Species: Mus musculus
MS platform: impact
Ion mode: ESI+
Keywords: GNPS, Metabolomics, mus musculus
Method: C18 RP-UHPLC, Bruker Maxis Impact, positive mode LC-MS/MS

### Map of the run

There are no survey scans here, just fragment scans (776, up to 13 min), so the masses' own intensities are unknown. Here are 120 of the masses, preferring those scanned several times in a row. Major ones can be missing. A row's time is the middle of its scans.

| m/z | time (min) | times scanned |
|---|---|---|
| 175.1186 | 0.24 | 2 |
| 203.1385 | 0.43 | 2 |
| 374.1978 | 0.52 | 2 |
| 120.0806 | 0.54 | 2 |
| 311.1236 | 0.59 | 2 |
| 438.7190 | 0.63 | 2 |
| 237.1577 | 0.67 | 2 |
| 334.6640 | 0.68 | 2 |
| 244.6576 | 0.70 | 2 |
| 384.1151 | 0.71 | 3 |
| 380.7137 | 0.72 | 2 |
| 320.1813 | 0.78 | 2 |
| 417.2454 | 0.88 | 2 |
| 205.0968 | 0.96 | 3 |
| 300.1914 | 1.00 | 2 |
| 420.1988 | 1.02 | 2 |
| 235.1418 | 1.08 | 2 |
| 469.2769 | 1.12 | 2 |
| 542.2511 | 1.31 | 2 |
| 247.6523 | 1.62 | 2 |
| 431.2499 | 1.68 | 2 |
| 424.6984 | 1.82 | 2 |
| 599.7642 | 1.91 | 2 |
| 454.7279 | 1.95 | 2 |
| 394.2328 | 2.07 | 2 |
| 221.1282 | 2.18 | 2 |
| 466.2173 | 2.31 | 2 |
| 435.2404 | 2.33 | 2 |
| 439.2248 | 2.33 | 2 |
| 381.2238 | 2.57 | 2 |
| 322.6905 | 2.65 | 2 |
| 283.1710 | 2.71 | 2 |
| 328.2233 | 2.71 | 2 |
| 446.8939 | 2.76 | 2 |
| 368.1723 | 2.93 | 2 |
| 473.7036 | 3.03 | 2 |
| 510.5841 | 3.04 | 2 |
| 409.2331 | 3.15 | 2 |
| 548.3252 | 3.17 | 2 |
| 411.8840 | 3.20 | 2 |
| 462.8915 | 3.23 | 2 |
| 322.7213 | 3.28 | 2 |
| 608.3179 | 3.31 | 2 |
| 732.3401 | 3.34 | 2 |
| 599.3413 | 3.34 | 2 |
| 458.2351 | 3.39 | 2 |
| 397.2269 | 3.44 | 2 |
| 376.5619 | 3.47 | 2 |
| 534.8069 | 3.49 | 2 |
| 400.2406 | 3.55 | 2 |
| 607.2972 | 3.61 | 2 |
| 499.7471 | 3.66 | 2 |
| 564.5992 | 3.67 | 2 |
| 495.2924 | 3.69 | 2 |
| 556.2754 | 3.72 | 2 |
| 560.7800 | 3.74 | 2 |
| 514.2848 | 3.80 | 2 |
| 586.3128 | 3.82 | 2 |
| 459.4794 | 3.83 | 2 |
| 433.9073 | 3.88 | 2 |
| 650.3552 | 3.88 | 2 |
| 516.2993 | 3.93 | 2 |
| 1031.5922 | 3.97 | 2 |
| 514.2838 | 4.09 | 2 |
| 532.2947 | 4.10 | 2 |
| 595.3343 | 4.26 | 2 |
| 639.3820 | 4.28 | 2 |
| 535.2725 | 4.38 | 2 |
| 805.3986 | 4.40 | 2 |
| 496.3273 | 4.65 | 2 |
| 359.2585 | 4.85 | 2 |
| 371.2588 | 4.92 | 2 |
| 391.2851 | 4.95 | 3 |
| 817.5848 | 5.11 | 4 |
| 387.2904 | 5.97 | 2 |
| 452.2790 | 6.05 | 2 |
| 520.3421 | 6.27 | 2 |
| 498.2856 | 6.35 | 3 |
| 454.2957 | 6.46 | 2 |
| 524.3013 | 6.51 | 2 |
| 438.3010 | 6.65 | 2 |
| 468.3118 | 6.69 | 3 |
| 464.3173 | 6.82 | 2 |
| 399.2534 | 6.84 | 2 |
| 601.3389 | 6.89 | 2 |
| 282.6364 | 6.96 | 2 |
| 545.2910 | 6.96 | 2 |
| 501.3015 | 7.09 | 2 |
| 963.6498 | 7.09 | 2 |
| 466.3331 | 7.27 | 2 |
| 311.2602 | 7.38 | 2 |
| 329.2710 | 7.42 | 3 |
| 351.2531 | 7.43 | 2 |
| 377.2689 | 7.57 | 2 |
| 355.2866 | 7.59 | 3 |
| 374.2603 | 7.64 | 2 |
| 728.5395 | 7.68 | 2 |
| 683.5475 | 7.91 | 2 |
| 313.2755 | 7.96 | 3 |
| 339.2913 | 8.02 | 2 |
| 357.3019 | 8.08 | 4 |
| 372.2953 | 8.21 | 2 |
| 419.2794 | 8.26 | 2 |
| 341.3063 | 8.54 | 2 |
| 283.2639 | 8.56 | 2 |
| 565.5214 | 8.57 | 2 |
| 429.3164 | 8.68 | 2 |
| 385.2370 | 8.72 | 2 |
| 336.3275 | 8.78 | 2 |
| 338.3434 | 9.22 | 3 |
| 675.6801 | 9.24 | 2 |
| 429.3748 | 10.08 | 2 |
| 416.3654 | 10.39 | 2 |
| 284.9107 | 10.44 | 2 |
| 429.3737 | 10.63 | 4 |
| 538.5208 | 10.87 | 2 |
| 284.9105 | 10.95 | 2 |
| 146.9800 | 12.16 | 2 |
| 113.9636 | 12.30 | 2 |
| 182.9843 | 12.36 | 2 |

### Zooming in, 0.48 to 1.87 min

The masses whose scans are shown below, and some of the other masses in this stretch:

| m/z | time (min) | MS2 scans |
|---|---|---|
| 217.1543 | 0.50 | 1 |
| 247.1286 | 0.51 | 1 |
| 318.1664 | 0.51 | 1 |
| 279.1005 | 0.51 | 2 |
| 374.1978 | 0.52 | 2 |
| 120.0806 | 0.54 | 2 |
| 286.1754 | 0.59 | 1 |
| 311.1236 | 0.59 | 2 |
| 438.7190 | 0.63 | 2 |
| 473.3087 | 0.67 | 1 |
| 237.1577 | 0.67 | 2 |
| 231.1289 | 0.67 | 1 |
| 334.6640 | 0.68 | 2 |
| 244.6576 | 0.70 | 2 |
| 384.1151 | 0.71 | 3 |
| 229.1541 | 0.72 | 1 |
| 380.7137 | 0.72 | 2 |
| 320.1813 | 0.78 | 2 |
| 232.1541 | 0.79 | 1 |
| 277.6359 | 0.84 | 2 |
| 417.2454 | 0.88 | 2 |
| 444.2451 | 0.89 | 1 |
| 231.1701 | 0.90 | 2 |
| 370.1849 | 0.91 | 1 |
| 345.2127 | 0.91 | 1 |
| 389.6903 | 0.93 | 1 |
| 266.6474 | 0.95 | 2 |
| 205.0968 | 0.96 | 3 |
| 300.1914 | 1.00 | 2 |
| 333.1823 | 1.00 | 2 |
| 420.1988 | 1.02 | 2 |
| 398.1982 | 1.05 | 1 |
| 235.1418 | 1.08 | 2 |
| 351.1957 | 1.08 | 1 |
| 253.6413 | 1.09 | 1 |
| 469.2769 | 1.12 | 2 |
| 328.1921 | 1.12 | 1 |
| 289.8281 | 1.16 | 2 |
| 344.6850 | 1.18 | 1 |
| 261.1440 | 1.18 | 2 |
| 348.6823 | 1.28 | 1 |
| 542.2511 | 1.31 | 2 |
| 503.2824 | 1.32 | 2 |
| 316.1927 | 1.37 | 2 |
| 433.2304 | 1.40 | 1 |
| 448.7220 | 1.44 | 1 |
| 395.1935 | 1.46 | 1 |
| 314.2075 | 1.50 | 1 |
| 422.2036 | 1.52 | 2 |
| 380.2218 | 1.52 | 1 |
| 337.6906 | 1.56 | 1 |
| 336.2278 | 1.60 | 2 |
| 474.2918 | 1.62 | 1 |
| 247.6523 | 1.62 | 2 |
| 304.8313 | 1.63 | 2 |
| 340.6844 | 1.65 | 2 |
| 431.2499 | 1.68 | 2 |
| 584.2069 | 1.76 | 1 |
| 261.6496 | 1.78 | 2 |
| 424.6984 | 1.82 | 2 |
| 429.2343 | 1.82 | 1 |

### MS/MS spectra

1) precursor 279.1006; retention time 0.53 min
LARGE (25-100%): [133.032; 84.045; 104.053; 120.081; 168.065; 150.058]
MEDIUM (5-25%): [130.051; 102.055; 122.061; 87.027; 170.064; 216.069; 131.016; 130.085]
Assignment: Likely gamma-Glutamylmethionine, CSCCC(NC(=O)CCC(N)C(=O)O)C(=O)O (C10H18N2O5S, [M+H]+). Estimated probability 0.77. Likely class: Carboxylic acids and derivatives.
Fragment ions: 84.045 = C4H6NO+; 87.027 = C4H7S+; 102.055 = C4H8NO2+ from *CCC(N)C(=O)O; 104.053 = C4H10NS+; 122.061 = C7H8NO+; 130.051 = C5H8NO3+ from *C(=O)CCC(N)C(=O)O; 130.085 = C6H12NO2+; 131.016 = C5H7O2S+; 133.032 = C5H9O2S+ from *C(CCSC)C(=O)O; 150.058 = C5H12NO2S+ from *NC(CCSC)C(=O)O; 168.065 = C8H10NO3+; 170.064 = C8H12NOS+; 216.069 = C9H14NO3S+ loss of CH5NO2
Candidates for C10H18N2O5S [M+H]+, with the chance of each: 0.77 gamma-Glutamylmethionine, CSCCC(NC(=O)CCC(N)C(=O)O)C(=O)O; 0.23 none of these

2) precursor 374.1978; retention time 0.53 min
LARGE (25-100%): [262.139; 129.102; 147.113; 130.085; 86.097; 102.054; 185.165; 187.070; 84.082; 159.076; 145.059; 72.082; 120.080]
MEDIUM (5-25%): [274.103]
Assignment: By mass alone: 102.054 C4H8NO2+, 86.097 C5H12N+, 84.082 C5H10N+, 72.082 C4H10N+. Often a marker: 86.097 (leucine or isoleucine immonium), 84.082 (lysine or pipecolate immonium); isomers are possible.

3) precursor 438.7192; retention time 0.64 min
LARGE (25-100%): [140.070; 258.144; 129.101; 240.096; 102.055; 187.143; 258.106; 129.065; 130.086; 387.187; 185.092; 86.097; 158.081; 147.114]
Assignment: By mass alone: 102.055 C4H8NO2+, 86.097 C5H12N+. Often a marker: 86.097 (leucine or isoleucine immonium); isomers are possible.

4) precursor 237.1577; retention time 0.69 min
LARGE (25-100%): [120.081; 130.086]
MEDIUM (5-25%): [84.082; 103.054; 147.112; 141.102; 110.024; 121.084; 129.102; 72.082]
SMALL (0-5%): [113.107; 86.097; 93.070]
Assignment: Ion formula probably C13H21N2O2+. A better scan would help confirm this. Estimated probability 0.72.
Fragment ions: 72.082 = C4H10N+; 84.082 = C5H10N+; 103.054 = C8H7+; 110.024 = C5H4NO2+; 113.107 = C6H13N2+; 130.086 = C6H12NO2+; 141.102 = C7H13N2O+ loss of C6H8O; 147.112 = C6H15N2O2+ loss of C7H6

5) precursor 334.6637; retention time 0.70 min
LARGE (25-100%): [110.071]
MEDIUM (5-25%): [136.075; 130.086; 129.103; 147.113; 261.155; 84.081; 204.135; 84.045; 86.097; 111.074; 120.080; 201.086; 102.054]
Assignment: By mass alone: 102.054 C4H8NO2+, 86.097 C5H12N+, 84.081 C5H10N+.

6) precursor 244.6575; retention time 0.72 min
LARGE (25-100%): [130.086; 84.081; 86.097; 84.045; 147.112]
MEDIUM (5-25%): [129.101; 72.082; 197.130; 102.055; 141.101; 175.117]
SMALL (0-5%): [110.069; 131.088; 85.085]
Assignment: No confident match or formula.

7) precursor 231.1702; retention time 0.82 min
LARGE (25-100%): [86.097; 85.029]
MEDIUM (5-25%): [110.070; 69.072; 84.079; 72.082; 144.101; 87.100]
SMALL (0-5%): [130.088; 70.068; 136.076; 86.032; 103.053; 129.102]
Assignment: [M+H]+ of C11H22N2O3; a weak lead is ValylIsoleucine, CCC(C)C(NC(=O)C(N)C(C)C)C(=O)O or something close to it. Estimated probability 0.62.
Fragment ions: 69.072 = C5H9+; 72.082 = C4H10N+; 84.079 = C5H10N+; 85.029 = C4H5O2+; 86.097 = C5H12N+; 130.088 = C6H12NO2+; 144.101 = C7H14NO2+ loss of C4H9NO

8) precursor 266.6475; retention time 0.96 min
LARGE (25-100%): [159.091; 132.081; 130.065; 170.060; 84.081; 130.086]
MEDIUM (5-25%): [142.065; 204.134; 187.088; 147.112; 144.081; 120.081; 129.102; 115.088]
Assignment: No annotation.

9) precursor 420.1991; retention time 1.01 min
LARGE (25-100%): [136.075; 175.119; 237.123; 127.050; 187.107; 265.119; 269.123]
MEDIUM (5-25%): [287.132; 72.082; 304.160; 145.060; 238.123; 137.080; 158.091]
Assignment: By mass alone: 72.082 C4H10N+. Formula candidates: C17H30N3O9+, score 0.12.

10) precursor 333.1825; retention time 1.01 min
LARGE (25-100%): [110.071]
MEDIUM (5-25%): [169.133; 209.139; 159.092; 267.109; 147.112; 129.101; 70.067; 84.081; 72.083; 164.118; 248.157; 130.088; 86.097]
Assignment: By mass alone: 147.112 C6H15N2O2+, 130.088 C6H12NO2+, 86.097 C5H12N+, 84.081 C5H10N+, 70.067 C4H8N+.

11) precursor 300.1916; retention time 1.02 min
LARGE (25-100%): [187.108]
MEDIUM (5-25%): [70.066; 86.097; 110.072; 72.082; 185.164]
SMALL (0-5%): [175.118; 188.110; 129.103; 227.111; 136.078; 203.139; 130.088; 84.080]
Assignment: Likely formula C14H25N3O4 ([M+H]+, ion C14H26N3O4+). Estimated probability 0.96.
Fragment ions: 70.066 = C4H8N+; 72.082 = C4H10N+; 86.097 = C5H12N+; 110.072 = C5H8N3+; 185.164 = C10H21N2O+; 187.108 = C8H15N2O3+
Candidates for C14H25N3O4 [M+H]+, with the chance of each: 0.16 Ile-Pro-Ala, CCC(C)C(N)C(=O)N1CCCC1C(=O)NC(C)C(=O)O; 0.11 Leu-Pro-Ala, CC(C)CC(N)C(=O)N1CCCC1C(=O)NC(C)C(=O)O; 0.73 none of these

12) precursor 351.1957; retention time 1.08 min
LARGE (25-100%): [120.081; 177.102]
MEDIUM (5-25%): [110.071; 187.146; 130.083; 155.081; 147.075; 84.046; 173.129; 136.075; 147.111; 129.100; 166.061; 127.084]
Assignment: By mass alone: 147.075 C5H11N2O3+, 84.046 C4H6NO+.

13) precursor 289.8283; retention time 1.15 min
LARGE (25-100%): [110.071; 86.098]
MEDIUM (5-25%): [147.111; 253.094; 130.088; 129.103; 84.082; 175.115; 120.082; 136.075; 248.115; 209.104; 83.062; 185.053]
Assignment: By mass alone: 86.098 C5H12N+, 84.082 C5H10N+, 83.062 C4H7N2+. Often a marker: 86.098 (leucine or isoleucine immonium); isomers are possible.

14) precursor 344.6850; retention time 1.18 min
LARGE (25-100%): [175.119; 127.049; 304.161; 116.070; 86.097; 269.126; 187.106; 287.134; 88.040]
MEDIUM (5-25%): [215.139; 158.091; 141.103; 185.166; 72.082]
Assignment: By mass alone: 116.070 C5H10NO2+, 88.040 C3H6NO2+, 86.097 C5H12N+, 72.082 C4H10N+. Often a marker: 86.097 (leucine or isoleucine immonium); isomers are possible.

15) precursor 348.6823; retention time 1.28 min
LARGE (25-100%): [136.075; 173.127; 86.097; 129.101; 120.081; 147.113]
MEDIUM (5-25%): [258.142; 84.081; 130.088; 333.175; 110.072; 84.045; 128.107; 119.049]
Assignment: By mass alone: 86.097 C5H12N+, 84.081 C5H10N+, 84.045 C4H6NO+. Often a marker: 86.097 (leucine or isoleucine immonium), 84.081 (lysine or pipecolate immonium), 84.045 (glutamate or glutamine fragment); isomers are possible.

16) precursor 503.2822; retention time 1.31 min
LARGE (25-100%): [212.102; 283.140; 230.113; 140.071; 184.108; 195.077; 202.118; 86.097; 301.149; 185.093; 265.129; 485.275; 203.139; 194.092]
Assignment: Likely formula C21H38N6O8 ([M+H]+, ion C21H39N6O8+). Estimated probability 0.87. Likely class: Carboxylic acids and derivatives.
Fragment ions: 86.097 = C5H12N+; 140.071 = C7H10NO2+; 184.108 = C8H14N3O2+; 185.093 = C8H13N2O3+; 194.092 = C9H12N3O2+; 195.077 = C9H11N2O3+; 202.118 = C8H16N3O3+; 203.139 = C9H19N2O3+; 212.102 = C9H14N3O3+; 230.113 = C9H16N3O4+; 485.275 = C21H37N6O7+ loss of H2O
Candidates for C21H38N6O8 [M+H]+, with the chance of each: 0.13 CC(C)CC(NC(=O)C(C)NC(=O)C(NC(=O)C(N)CCC(N)=O)C(C)O)C(=O)NC(C)C(=O)O (in silico); 0.87 none of these

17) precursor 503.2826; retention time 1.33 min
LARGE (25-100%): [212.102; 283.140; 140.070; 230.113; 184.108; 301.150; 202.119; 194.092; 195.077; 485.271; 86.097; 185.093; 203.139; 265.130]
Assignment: Likely formula C21H38N6O8 ([M+H]+, ion C21H39N6O8+). Estimated probability 0.87. Likely class: Carboxylic acids and derivatives.
Fragment ions: 86.097 = C5H12N+; 140.070 = C7H10NO2+; 184.108 = C8H14N3O2+; 185.093 = C8H13N2O3+; 194.092 = C9H12N3O2+; 195.077 = C9H11N2O3+; 202.119 = C8H16N3O3+; 203.139 = C9H19N2O3+; 212.102 = C9H14N3O3+; 230.113 = C9H16N3O4+; 485.271 = C21H37N6O7+ loss of H2O
Candidates for C21H38N6O8 [M+H]+, with the chance of each: 0.13 CC(C)CC(NC(=O)C(C)NC(=O)C(NC(=O)C(N)CCC(N)=O)C(C)O)C(=O)NC(C)C(=O)O (in silico); 0.87 none of these

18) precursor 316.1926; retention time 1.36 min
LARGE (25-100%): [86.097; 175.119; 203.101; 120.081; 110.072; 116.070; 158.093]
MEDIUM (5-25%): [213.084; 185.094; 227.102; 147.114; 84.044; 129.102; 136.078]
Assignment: By mass alone: 116.070 C5H10NO2+, 86.097 C5H12N+. Often a marker: 86.097 (leucine or isoleucine immonium); isomers are possible.

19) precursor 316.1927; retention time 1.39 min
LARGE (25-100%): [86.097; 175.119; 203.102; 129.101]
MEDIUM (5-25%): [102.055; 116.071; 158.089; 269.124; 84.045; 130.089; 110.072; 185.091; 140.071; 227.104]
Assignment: By mass alone: 116.071 C5H10NO2+, 102.055 C4H8NO2+, 86.097 C5H12N+, 84.045 C4H6NO+. Often a marker: 86.097 (leucine or isoleucine immonium), 84.045 (glutamate or glutamine fragment); isomers are possible.

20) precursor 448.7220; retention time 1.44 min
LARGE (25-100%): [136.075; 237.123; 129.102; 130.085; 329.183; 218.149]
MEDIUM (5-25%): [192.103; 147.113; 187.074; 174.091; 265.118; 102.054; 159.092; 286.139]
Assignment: By mass alone: 102.054 C4H8NO2+.

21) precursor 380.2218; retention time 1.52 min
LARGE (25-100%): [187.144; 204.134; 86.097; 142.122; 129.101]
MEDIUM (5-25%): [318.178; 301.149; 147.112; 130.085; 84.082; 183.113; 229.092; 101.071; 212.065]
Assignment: Ion formula probably C19H30N3O5+. The call may need more than this one scan. Estimated probability 0.77.
Fragment ions: 84.082 = C5H10N+; 86.097 = C5H12N+; 101.071 = C4H9N2O+; 130.085 = C6H12NO2+; 142.122 = C8H16NO+; 147.112 = C6H15N2O2+; 183.113 = C9H15N2O2+; 187.144 = C9H19N2O2+; 204.134 = C8H18N3O3+; 212.065 = C8H10N3O4+
Candidates for C19H29N3O5 [M+H]+, with the chance of each: 0.06 Thr-Ile-Phe, CCC(C)C(NC(=O)C(N)C(C)O)C(=O)NC(Cc1ccccc1)C(=O)O; 0.04 Ile-Thr-Phe, CCC(C)C(N)C(=O)NC(C(=O)NC(Cc1ccccc1)C(=O)O)C(C)O; 0.03 Leu-Thr-Phe, CC(C)CC(N)C(=O)NC(C(=O)NC(Cc1ccccc1)C(=O)O)C(C)O; 0.03 Thr-Leu-Phe, CC(C)CC(NC(=O)C(N)C(C)O)C(=O)NC(Cc1ccccc1)C(=O)O; 0.84 none of these

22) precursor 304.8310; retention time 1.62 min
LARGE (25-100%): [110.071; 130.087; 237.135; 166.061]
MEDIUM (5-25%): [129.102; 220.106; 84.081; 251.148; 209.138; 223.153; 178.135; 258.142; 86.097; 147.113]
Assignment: By mass alone: 86.097 C5H12N+, 84.081 C5H10N+. Often a marker: 84.081 (lysine or pipecolate immonium); isomers are possible.

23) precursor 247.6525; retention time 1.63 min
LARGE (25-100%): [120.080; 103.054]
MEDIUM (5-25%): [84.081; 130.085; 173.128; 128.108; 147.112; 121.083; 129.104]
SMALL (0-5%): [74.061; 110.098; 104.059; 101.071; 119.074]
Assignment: No confident match or formula.

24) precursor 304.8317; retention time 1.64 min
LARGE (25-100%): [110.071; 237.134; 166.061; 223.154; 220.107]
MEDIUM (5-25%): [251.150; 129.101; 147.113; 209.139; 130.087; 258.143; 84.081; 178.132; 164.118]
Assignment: By mass alone: 84.081 C5H10N+. Often a marker: 84.081 (lysine or pipecolate immonium); isomers are possible.

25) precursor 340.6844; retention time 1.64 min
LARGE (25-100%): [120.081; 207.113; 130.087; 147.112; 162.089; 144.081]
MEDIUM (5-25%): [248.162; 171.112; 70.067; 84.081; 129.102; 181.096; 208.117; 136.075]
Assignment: By mass alone: 84.081 C5H10N+, 70.067 C4H8N+.

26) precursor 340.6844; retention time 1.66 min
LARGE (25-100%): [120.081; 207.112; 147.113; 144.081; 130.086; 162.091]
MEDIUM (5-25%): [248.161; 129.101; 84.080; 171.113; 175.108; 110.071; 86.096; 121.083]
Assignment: By mass alone: 86.096 C5H12N+, 84.080 C5H10N+.

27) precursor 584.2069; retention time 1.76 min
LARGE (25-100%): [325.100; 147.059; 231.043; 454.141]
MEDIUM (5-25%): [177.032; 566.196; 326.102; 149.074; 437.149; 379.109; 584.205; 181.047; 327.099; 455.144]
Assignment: Ion formula probably C21H38N5O10S2+. Estimated probability 0.52.
Fragment ions: 147.059 = C5H11N2OS+; 149.074 = C5H13N2OS+; 566.196 = C21H36N5O9S2+ loss of H2O; 584.205 = precursor

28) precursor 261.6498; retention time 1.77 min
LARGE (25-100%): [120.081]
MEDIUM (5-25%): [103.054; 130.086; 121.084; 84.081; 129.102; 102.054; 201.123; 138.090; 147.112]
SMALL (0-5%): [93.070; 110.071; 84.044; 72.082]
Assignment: Unknown.

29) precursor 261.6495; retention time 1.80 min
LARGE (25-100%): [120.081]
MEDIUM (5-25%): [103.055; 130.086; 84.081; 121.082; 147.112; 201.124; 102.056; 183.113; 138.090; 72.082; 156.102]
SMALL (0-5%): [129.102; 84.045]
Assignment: Unknown.

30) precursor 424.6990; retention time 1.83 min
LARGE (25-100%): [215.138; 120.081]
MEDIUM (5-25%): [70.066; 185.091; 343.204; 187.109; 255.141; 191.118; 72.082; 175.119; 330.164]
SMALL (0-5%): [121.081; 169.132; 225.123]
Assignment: By mass alone: 72.082 C4H10N+, 70.066 C4H8N+.

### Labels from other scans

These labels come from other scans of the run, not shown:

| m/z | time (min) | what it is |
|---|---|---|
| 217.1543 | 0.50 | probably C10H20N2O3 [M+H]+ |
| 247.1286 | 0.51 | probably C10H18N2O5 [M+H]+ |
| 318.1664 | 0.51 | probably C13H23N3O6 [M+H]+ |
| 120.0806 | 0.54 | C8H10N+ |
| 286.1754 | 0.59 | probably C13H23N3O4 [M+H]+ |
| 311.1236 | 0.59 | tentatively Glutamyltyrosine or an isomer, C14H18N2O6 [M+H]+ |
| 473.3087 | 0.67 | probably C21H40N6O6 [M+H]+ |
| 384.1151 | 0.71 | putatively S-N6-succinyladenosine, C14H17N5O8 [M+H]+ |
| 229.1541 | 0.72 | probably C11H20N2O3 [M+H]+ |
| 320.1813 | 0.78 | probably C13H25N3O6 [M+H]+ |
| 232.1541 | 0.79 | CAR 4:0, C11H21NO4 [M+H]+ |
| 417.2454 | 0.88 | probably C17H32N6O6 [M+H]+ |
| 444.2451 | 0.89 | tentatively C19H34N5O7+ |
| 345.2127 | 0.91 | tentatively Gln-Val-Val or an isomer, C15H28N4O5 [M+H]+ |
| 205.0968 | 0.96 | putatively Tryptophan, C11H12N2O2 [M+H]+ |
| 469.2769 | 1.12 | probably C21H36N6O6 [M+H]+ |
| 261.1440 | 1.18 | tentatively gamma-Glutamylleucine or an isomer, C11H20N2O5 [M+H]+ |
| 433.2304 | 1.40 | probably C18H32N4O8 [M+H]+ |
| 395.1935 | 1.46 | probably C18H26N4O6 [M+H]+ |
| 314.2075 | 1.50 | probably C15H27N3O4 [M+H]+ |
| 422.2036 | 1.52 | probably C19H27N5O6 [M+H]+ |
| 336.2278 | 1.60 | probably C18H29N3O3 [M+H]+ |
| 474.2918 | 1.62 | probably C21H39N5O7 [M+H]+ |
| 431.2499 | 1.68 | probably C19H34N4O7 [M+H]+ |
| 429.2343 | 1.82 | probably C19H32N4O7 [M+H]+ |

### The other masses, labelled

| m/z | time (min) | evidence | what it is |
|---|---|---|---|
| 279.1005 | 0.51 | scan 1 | likely gamma-Glutamylmethionine, C10H18N2O5S [M+H]+ |
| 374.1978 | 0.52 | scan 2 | unknown |
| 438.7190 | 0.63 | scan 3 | unknown |
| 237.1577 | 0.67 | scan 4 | tentatively C13H21N2O2+ |
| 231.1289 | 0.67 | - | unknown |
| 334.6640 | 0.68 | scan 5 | unknown |
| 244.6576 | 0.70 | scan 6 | unknown |
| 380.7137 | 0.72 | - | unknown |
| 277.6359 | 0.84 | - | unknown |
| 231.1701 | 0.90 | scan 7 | tentatively ValylIsoleucine or an isomer, C11H22N2O3 [M+H]+ |
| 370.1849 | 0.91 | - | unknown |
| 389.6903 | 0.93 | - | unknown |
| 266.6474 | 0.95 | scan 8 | unknown |
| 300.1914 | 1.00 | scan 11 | probably C14H25N3O4 [M+H]+ |
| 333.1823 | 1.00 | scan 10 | unknown |
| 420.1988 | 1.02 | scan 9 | unknown |
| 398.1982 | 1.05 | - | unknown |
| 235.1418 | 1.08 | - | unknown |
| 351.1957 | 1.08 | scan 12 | unknown |
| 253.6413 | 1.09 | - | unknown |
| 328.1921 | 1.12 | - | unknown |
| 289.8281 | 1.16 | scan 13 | unknown |
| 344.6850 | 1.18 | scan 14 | unknown |
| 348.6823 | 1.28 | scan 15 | unknown |
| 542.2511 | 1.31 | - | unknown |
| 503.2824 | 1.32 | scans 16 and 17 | probably C21H38N6O8 [M+H]+ |
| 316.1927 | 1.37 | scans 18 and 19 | unknown |
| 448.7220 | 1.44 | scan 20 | unknown |
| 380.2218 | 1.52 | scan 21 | tentatively C19H30N3O5+ |
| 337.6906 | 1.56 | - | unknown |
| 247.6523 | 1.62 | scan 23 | unknown |
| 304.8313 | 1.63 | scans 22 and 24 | unknown |
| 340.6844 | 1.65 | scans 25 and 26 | unknown |
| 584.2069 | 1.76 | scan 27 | tentatively C21H38N5O10S2+ |
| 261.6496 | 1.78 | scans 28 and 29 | unknown |
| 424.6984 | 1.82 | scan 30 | unknown |